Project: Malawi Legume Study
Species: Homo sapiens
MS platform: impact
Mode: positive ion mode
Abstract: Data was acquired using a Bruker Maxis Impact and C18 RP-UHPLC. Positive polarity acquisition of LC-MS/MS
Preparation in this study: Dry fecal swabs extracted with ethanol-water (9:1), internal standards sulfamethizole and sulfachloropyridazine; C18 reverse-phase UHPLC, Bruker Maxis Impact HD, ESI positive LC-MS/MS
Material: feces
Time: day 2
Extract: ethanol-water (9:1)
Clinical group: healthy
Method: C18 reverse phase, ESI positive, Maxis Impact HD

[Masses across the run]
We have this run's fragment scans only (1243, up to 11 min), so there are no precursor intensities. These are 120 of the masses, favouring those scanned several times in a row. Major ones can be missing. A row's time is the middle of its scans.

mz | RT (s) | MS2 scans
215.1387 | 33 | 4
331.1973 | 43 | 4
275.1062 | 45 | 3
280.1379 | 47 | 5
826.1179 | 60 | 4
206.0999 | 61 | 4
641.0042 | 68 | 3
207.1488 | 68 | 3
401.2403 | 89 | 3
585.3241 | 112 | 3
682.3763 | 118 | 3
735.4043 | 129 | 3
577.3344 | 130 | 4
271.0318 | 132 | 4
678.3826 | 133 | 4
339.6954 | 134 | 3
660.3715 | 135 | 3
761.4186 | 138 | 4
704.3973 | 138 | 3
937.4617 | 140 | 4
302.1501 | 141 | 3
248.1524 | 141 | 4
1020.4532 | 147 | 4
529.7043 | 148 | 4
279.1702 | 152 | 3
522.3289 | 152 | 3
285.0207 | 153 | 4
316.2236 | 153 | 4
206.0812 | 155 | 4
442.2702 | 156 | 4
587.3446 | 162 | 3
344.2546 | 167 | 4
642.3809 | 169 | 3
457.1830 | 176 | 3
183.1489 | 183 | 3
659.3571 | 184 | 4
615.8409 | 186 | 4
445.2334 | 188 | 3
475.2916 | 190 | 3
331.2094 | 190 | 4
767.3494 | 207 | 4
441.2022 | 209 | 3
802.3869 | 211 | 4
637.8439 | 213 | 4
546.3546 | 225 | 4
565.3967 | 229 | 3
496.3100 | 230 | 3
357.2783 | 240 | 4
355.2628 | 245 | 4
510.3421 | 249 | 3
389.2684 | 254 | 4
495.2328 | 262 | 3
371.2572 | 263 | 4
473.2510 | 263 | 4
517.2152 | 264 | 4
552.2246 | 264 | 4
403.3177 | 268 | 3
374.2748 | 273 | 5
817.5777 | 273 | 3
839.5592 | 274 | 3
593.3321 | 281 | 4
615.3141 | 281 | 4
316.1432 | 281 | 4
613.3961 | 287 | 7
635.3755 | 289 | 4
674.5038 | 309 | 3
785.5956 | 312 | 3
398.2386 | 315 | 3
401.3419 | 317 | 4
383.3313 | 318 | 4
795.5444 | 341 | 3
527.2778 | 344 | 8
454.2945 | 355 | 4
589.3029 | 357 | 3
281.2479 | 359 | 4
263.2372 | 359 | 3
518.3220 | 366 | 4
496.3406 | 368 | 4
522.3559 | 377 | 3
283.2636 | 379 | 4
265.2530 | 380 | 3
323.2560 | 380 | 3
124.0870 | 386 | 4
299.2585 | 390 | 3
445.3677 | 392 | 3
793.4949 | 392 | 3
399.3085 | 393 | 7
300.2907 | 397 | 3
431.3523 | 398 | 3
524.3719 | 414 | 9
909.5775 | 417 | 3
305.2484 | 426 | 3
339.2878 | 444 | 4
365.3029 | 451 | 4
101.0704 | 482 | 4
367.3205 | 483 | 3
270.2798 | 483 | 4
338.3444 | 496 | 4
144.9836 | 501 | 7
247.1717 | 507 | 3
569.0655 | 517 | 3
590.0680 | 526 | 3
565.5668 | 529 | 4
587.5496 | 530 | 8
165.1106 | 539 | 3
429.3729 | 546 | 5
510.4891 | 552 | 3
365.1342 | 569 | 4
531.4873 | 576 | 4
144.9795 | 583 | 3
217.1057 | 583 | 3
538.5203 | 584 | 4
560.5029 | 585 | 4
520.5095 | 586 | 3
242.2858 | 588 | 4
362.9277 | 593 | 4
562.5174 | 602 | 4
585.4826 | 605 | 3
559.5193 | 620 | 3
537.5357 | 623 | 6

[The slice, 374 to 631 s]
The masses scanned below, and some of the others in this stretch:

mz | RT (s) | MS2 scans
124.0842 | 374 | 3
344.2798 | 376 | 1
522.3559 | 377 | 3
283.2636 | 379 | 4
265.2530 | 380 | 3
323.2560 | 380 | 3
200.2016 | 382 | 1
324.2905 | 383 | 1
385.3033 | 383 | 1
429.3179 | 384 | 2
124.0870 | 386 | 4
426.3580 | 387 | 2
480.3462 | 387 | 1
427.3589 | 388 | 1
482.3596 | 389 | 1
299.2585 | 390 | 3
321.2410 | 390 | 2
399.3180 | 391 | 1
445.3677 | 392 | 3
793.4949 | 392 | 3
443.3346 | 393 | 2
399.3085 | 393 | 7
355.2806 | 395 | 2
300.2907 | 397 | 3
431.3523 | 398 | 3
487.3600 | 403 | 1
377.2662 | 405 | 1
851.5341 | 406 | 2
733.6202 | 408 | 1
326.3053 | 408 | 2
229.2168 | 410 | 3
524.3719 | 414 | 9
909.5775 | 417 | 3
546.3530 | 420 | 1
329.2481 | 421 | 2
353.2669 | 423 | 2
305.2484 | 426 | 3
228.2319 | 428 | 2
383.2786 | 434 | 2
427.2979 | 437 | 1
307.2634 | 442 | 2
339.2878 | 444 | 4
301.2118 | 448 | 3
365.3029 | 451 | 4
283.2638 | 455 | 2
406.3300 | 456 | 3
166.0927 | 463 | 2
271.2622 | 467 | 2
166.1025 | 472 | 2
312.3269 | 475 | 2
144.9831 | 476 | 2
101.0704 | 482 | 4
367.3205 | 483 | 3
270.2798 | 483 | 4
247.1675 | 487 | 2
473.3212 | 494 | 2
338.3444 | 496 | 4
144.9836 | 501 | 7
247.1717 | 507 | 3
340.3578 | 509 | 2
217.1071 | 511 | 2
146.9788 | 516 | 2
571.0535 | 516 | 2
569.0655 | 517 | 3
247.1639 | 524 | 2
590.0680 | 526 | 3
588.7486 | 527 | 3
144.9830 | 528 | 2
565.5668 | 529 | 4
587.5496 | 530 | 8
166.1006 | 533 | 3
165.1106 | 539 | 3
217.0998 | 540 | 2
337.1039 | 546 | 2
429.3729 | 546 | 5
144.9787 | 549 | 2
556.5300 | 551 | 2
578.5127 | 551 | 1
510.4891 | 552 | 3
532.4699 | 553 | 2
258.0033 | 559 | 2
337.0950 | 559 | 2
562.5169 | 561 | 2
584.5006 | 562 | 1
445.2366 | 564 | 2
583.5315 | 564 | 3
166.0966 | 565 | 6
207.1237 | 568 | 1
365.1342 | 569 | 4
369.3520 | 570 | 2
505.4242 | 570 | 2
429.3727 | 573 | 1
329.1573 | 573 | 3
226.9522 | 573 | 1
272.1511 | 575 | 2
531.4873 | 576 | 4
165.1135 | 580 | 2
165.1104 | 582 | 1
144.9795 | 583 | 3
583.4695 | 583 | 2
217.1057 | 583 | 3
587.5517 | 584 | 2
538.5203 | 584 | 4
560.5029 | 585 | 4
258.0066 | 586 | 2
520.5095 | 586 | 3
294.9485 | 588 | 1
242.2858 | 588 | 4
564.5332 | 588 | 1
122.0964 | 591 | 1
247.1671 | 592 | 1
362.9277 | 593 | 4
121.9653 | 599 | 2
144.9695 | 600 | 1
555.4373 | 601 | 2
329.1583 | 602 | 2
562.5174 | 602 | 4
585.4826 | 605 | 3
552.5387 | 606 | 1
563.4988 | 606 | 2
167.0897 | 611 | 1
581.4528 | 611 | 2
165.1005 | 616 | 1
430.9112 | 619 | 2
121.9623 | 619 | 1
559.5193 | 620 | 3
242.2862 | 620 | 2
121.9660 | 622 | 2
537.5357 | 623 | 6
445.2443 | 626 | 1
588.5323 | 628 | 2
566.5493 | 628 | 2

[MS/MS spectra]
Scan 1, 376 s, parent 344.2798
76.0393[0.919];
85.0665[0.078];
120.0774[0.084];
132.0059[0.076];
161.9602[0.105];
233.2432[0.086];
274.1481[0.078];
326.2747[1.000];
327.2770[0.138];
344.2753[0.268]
Ion formula C19H38NO4+; adduct and structure open.

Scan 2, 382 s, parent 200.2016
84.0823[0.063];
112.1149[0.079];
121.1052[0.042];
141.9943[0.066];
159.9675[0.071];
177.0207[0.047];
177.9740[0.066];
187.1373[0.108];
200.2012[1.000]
Tentative composition C12H26NO+. This scan alone may not settle the call.

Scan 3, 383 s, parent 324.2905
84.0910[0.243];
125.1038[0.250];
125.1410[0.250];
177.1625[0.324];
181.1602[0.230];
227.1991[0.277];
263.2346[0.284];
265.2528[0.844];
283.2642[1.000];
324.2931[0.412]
Tentative composition C20H38NO2+.

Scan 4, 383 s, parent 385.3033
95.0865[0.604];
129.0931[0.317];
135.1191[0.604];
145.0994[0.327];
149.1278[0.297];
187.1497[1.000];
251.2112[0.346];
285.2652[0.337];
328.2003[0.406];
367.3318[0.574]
Small ions: 149.1278 C6H17N2O2+.

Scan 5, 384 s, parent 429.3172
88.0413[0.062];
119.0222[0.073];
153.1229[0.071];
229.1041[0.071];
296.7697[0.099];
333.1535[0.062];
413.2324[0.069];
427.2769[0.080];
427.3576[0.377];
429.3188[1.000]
Unassigned.

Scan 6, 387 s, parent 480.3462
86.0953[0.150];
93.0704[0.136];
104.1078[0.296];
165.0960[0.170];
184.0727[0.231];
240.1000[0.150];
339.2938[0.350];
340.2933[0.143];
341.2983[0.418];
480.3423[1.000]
Tentative composition C24H51NO6P+.

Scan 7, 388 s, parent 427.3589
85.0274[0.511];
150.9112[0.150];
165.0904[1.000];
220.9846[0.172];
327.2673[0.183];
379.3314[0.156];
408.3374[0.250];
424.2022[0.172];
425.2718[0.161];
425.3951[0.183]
Tentative composition C29H47O2+. This scan alone may not settle the call.

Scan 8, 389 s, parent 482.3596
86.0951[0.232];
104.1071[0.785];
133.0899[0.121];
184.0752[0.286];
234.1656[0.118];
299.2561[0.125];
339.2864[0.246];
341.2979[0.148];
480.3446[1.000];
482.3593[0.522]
Ion formula C24H53NO6P+; adduct and structure open. This scan alone may not settle the call.

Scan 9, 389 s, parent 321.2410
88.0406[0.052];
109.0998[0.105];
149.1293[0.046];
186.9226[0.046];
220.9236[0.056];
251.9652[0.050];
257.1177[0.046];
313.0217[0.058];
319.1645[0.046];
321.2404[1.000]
Tentative composition C20H33O3+. This scan alone may not settle the call.

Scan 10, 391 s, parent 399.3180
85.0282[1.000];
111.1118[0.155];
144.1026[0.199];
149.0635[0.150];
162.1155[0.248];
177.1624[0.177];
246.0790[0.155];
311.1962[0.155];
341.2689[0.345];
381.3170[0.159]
Small ions: 144.1026 C7H14NO2+, 85.0282 C4H5O2+.

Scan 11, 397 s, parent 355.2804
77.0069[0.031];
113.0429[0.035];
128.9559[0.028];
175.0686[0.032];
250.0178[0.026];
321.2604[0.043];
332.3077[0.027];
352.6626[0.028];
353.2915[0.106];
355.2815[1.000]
Tentative composition C19H40NaO4+. Another ion of the same compound would help confirm this.

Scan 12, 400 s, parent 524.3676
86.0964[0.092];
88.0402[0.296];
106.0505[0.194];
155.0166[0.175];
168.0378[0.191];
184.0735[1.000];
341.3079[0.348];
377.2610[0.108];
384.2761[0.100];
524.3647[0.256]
Ion formula C26H55NO7P+; adduct and structure open. This scan alone may not settle the call.
Fragment ions: m/z 524.3647 precursor; m/z 341.3079 C24H39N+•; m/z 184.0735 C5H15NO4P+; m/z 106.0505 C3H8NO3+; m/z 86.0964 C5H12N+

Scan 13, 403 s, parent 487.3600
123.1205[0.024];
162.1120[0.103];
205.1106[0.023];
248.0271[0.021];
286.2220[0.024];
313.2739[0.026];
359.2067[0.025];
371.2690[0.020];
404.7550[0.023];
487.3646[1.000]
No annotation.

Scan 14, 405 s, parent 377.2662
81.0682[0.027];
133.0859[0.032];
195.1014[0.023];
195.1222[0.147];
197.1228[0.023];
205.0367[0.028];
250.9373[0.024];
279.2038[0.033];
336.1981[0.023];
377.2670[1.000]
Tentative composition C21H38NaO4+. This scan alone may not settle the call.

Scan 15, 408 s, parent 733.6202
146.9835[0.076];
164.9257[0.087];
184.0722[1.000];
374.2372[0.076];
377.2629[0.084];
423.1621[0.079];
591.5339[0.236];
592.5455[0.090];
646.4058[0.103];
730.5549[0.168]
Likely the lipid SM 36:0;O2 (C41H85N2O6P, [M+H]+).
Fragment ions: m/z 184.0722 C5H15NO4P+; m/z 146.9835 C4H4O4P+

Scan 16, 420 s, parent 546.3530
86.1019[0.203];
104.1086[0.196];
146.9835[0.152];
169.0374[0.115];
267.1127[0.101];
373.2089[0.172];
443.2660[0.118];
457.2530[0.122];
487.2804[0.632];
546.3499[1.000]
Likely the lipid LPC 18:0 (C26H54NO7P, [M+Na]+).
Fragment ions: m/z 546.3499 precursor; m/z 487.2804 C23H45NaO7P+; m/z 373.2089 C17H35NaO5P+; m/z 146.9835 C4H4O4P+

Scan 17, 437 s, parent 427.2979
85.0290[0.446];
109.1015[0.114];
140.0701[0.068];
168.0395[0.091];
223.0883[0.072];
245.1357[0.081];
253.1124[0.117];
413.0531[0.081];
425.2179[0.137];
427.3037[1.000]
Small ions: 168.0395 C6H6N3O3+, 109.1015 C8H13+, 85.0290 C4H5O2+.

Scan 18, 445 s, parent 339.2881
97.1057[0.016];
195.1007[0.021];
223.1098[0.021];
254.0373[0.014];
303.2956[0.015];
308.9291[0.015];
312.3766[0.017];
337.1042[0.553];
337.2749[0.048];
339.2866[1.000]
Tentative composition C21H39O3+. This scan alone may not settle the call.

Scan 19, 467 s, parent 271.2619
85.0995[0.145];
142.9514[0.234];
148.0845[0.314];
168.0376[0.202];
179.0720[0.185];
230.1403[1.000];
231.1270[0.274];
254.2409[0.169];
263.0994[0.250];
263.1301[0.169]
Tentative composition C17H35O2+. This scan alone may not settle the call.

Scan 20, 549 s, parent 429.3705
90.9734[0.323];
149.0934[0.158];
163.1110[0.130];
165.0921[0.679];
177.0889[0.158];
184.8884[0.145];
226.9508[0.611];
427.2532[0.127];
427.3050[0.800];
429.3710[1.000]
Ion formula C29H49O2+; adduct and structure open. This scan alone may not settle the call.

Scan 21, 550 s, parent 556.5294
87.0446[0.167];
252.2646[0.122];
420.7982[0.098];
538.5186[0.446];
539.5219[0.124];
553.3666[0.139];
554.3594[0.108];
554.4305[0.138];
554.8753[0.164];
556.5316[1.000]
Ion formula C34H70NO4+; adduct and structure open.

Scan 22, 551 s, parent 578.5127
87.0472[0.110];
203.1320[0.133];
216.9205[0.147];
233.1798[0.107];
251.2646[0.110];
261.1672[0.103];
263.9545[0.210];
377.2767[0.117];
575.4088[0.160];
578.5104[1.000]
Ion formula C34H69NNaO4+; adduct and structure open. Another ion of the same compound would help confirm this. Much of the strong signal is not assigned to this ion.

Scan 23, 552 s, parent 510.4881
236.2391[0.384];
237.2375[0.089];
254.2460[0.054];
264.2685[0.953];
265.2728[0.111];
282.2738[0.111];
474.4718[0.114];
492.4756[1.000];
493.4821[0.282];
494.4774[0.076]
A weak lead: Cer 32:1;O2, C32H63NO3, [M+H]+. This scan alone may not settle the call.
Fragment ions: m/z 492.4756 C32H62NO2+; m/z 264.2685 C18H34N+; m/z 254.2460 C16H32NO+

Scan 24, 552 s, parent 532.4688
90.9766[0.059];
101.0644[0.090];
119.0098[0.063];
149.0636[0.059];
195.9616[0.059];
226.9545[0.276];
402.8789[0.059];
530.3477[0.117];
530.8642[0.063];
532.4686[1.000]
Appears at about the same time as scan 23, and the two masses fit one molecule, C32H63NO3, as [M+H]+ there and [M+Na]+ here. The ion is then C32H63NNaO3+.

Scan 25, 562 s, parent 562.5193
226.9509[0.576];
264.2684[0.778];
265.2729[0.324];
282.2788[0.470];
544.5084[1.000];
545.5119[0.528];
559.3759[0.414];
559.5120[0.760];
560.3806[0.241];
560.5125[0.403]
Fragments are those of a ceramide. Mass fits Cer 18:1;O2/18:2, C36H67NO3, as [M+H]+. Double-bond positions are not determined.
Fragment ions: m/z 544.5084 C36H66NO2+; m/z 282.2788 C18H36NO+; m/z 264.2684 C18H34N+

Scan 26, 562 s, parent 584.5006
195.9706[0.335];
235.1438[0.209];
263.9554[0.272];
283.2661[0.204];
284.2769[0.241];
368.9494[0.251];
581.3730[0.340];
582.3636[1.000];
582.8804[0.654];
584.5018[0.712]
Appears at about the same time as scan 25, and the two masses fit one molecule, C36H67NO3, as [M+H]+ there and [M+Na]+ here. That would make the ion C36H67NNaO3+.

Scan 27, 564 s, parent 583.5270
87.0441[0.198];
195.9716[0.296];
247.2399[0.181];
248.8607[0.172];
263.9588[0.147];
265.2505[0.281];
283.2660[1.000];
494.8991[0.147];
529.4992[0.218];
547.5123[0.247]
Ion formula C36H71O5+; adduct and structure open. This scan alone may not settle the call.

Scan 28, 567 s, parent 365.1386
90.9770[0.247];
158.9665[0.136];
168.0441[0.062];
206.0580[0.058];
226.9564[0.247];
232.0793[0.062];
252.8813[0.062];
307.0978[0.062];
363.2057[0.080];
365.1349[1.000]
Tentative composition C20H22NaO5+. This scan alone may not settle the call.

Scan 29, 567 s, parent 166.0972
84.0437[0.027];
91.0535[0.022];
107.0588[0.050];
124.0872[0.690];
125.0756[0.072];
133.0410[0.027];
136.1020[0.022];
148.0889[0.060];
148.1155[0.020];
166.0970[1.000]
C8H12N3O+; most likely C8H11N3O as [M+H]+. No structure assigned. This scan alone may not settle the call.
Fragment ions: m/z 166.0970 precursor; m/z 124.0872 C6H10N3+

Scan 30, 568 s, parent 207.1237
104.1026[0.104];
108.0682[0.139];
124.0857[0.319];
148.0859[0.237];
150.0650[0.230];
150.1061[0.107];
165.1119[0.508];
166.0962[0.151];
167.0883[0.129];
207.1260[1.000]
Losses from the precursor: C2H2O to 165.1119. Small ions: 148.0859 C8H10N3+.

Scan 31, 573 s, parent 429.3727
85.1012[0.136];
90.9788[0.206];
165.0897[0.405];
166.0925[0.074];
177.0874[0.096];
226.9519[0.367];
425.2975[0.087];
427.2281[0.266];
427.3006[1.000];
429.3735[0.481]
Ion formula C29H49O2+; adduct and structure open. This scan alone may not settle the call. Much of the strong signal is not assigned to this ion.

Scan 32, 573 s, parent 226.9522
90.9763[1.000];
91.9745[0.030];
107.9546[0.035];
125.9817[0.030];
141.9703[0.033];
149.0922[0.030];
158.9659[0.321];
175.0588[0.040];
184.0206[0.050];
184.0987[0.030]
Likely salt cluster ion.

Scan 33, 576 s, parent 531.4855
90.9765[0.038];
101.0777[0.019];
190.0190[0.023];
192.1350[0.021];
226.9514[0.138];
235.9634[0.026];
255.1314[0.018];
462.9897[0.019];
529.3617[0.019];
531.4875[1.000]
Ion formula C32H64N2NaO2+; adduct and structure open. Another ion of the same compound would help confirm this.

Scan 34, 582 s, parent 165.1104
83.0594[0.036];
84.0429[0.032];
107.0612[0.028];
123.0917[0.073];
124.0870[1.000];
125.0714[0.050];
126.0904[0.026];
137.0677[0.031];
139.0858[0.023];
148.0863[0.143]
Candidate ion formulas, none certain: C6H14N4Na+ 0.09.

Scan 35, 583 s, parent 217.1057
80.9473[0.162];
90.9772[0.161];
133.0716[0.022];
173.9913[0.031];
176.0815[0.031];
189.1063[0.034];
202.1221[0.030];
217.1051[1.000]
Likely inorganic or metal-containing ion.

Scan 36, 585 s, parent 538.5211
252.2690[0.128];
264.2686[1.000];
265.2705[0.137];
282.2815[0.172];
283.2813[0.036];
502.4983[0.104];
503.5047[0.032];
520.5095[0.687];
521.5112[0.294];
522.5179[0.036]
Cer 18:1;O2/16:0, C34H67NO3, [M+H]+ (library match). Double-bond positions are not determined.
Fragment ions: m/z 520.5095 C34H66NO2+; m/z 502.4983 C34H64NO+; m/z 264.2686 C18H34N+; m/z 252.2690 C17H34N+

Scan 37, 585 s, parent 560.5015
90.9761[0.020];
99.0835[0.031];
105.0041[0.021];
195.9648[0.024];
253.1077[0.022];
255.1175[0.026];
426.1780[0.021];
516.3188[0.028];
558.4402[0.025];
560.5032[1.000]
Comes out with scan 36, and together they fit one molecule, C34H67NO3, as [M+H]+ there and [M+Na]+ here. Going by this scan only: Tentative composition C36H66NO3+. This scan alone may not settle the call.

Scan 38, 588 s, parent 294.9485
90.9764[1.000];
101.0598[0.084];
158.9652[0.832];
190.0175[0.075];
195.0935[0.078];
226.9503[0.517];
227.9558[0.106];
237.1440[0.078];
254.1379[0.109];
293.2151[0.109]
Likely inorganic or metal-containing ion.

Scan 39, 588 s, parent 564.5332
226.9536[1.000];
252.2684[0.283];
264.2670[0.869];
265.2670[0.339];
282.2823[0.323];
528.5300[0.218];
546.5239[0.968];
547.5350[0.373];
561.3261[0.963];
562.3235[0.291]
Ion formula C36H70NO3+; adduct and structure open. Much of the strong signal is not assigned to this ion.

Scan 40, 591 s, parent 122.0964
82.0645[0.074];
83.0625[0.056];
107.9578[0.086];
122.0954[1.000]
C8H12N+; most likely C8H11N as [M+H]+. No structure assigned.

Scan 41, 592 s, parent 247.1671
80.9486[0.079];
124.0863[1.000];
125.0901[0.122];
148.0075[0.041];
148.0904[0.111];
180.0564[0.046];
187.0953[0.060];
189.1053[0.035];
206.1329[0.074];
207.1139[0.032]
Tentative composition C12H19N6+. This scan alone may not settle the call.
Fragment ions: m/z 124.0863 C6H10N3+

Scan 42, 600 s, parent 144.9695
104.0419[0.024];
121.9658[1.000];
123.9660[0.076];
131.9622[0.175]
Likely inorganic or metal-containing ion.

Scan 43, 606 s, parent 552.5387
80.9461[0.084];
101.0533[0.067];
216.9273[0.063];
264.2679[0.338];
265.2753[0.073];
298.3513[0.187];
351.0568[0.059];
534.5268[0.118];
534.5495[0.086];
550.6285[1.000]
Ion formula C35H70NO3+; adduct and structure open. This scan alone may not settle the call. Much of the strong signal is not assigned to this ion.

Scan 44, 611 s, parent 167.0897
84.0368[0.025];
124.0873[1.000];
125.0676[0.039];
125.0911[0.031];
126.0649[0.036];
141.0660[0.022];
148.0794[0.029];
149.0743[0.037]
Ion formula C9H12NO2+; adduct and structure open. What was isolated is the M+1 isotope of that ion.

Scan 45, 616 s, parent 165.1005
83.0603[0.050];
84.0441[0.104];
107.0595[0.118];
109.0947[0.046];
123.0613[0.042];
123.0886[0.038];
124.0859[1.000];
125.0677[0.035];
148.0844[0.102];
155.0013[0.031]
Small ions: 124.0859 C6H10N3+, 107.0595 C6H7N2+, 84.0441 C4H6NO+, 83.0603 C4H7N2+.

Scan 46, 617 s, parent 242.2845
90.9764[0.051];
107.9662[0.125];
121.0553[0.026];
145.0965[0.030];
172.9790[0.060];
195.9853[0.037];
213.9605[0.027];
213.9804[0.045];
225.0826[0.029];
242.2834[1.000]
Tentative composition C16H36N+.

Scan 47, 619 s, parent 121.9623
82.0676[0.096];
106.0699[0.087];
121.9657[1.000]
Likely inorganic or metal-containing ion. This scan alone may not settle the call.

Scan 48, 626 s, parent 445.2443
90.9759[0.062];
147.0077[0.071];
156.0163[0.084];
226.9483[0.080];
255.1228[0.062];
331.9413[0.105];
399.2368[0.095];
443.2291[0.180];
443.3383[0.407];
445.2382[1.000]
Losses from the precursor: CH2O2 to 399.2368.

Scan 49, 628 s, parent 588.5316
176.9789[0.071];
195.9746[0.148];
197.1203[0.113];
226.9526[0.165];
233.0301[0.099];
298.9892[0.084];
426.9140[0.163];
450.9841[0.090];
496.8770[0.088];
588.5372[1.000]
Tentative composition C38H70NO3+. This scan alone may not settle the call.

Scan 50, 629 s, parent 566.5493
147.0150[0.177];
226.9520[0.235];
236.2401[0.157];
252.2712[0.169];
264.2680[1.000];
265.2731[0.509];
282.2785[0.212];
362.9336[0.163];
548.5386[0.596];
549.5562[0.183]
Lipid: Cer 18:1;O2/18:0 (C36H71NO3, [M+H]+). Double-bond positions are not determined.
Fragment ions: m/z 548.5386 C36H70NO2+; m/z 282.2785 C18H36NO+; m/z 264.2680 C18H34N+

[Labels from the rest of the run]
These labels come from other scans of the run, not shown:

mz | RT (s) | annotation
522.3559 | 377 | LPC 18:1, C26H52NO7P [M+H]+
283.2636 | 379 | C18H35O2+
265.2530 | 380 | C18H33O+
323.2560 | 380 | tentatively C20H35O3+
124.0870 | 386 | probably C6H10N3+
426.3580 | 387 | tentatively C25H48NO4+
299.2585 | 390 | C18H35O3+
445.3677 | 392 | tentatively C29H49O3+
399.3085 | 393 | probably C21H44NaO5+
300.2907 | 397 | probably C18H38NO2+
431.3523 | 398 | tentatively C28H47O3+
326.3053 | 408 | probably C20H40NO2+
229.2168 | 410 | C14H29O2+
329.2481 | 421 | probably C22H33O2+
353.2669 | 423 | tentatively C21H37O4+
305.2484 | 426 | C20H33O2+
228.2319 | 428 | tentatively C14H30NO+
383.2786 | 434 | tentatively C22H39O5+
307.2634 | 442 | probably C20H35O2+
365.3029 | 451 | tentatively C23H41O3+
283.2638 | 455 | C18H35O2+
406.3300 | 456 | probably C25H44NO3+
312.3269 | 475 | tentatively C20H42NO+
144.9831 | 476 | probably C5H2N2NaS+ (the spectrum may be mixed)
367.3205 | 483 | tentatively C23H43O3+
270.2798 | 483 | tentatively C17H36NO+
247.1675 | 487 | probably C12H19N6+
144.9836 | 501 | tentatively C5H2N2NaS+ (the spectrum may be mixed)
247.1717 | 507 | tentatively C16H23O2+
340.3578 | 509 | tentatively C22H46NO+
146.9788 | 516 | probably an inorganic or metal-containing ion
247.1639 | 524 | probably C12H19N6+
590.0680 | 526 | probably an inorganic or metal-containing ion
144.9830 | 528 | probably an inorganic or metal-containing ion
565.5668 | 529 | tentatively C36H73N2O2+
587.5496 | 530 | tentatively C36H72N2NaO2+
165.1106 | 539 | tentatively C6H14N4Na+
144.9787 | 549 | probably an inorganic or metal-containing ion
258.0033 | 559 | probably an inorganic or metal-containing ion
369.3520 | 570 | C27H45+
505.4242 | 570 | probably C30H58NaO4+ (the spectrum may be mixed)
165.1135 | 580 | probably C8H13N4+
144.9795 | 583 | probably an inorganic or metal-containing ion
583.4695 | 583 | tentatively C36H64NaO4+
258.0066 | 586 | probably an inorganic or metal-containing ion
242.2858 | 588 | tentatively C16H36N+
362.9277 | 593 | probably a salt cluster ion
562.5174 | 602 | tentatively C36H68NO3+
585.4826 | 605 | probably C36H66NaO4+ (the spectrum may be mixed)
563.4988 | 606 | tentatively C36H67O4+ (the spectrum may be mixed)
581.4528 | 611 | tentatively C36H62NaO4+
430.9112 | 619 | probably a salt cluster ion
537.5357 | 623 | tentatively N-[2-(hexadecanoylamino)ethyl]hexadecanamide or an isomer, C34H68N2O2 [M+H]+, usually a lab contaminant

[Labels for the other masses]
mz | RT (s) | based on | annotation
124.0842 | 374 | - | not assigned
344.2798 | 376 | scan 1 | probably C19H38NO4+
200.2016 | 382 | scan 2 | tentatively C12H26NO+
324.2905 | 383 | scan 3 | tentatively C20H38NO2+
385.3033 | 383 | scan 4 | not assigned
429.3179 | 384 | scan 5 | not assigned
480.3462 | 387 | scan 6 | tentatively C24H51NO6P+
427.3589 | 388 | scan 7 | tentatively C29H47O2+
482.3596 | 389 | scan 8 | probably C24H53NO6P+
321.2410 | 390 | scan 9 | tentatively C20H33O3+
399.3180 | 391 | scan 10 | not assigned
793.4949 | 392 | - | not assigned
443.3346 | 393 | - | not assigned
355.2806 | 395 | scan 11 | tentatively C19H40NaO4+
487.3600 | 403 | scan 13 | not assigned
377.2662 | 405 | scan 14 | tentatively C21H38NaO4+
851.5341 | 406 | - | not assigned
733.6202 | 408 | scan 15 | likely SM 36:0;O2, C41H85N2O6P [M+H]+
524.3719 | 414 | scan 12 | probably C26H55NO7P+
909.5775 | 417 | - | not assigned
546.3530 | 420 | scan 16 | likely LPC 18:0, C26H54NO7P [M+Na]+
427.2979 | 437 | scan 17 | not assigned
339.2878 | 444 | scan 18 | tentatively C21H39O3+
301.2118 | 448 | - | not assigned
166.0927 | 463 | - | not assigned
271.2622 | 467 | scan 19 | tentatively C17H35O2+
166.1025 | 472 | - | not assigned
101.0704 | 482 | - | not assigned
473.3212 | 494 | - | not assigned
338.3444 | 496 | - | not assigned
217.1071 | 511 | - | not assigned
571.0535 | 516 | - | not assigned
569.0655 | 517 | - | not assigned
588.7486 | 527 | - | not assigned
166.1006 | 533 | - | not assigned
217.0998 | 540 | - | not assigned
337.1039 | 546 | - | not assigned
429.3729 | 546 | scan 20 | probably C29H49O2+
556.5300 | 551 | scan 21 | probably C34H70NO4+
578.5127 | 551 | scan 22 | probably C34H69NNaO4+ (the spectrum may be mixed)
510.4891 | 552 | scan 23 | tentatively Cer 32:1;O2, C32H63NO3 [M+H]+
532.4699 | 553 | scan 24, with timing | probably [M+Na]+ of the molecule that gives 510.4891 (tentatively Cer 32:1;O2)
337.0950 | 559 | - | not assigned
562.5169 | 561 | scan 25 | Cer 18:1;O2/18:2, C36H67NO3 [M+H]+
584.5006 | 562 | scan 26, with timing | probably [M+Na]+ of the molecule that gives 562.5169 (Cer 18:1;O2/18:2)
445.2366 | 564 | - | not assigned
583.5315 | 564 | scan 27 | probably C36H71O5+
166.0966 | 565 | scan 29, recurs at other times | probably C8H11N3O [M+H]+ (perhaps background, or a peak's tail)
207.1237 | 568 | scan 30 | not assigned
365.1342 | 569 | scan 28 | tentatively C20H22NaO5+
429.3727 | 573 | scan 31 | probably C29H49O2+ (the spectrum may be mixed)
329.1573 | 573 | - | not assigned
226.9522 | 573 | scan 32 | probably a salt cluster ion
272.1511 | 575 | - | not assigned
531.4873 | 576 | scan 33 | probably C32H64N2NaO2+
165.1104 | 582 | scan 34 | not assigned
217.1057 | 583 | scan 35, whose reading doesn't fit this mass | not assigned
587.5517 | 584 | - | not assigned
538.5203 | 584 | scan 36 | putatively Cer 18:1;O2/16:0, C34H67NO3 [M+H]+
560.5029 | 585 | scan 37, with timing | tentatively C36H66NO3+, though it may just be [M+Na]+ of the molecule that gives 538.5203 (putatively Cer 18:1;O2/16:0)
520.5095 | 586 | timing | probably [M+H-H2O]+ of the molecule that gives 538.5203 (putatively Cer 18:1;O2/16:0)
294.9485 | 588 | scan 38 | probably an inorganic or metal-containing ion
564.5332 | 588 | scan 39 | probably C36H70NO3+ (the spectrum may be mixed)
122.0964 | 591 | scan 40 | probably C8H11N [M+H]+
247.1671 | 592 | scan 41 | tentatively C12H19N6+
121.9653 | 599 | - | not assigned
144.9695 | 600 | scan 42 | probably an inorganic or metal-containing ion
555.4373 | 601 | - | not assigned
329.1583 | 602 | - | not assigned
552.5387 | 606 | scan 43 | probably C35H70NO3+ (the spectrum may be mixed)
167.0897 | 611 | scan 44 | perhaps an isotope peak of C9H12NO2+
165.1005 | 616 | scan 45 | not assigned
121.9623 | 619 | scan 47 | probably an inorganic or metal-containing ion
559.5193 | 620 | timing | probably [M+Na]+ of the molecule that gives 537.5357 (tentatively N-[2-(hexadecanoylamino)ethyl]hexadecanamide or an isomer), usually a lab contaminant
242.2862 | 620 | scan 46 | tentatively C16H36N+
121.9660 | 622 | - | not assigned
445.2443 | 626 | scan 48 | not assigned
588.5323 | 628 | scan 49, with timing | tentatively C38H70NO3+, though it may just be [M+Na]+ of the molecule that gives 566.5493 (Cer 18:1;O2/18:0)
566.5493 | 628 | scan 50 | Cer 18:1;O2/18:0, C36H71NO3 [M+H]+

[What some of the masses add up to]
- At 552 s, 2 masses probably come from one molecule, tentatively Cer 32:1;O2 (C32H63NO3): 510.4891 [M+H]+ and 532.4699 [M+Na]+.
- At 561 s, 2 masses probably come from one molecule, Cer 18:1;O2/18:2 (C36H67NO3): 562.5169 [M+H]+ and 584.5006 [M+Na]+.
- At 584 s, 2 masses probably come from one molecule, putatively Cer 18:1;O2/16:0 (C34H67NO3): 538.5203 [M+H]+ and 520.5095 [M+H-H2O]+.
- At 623 s, 2 masses probably come from one molecule, tentatively N-[2-(hexadecanoylamino)ethyl]hexadecanamide or an isomer (C34H68N2O2), usually a lab contaminant: 537.5357 [M+H]+ and 559.5193 [M+Na]+.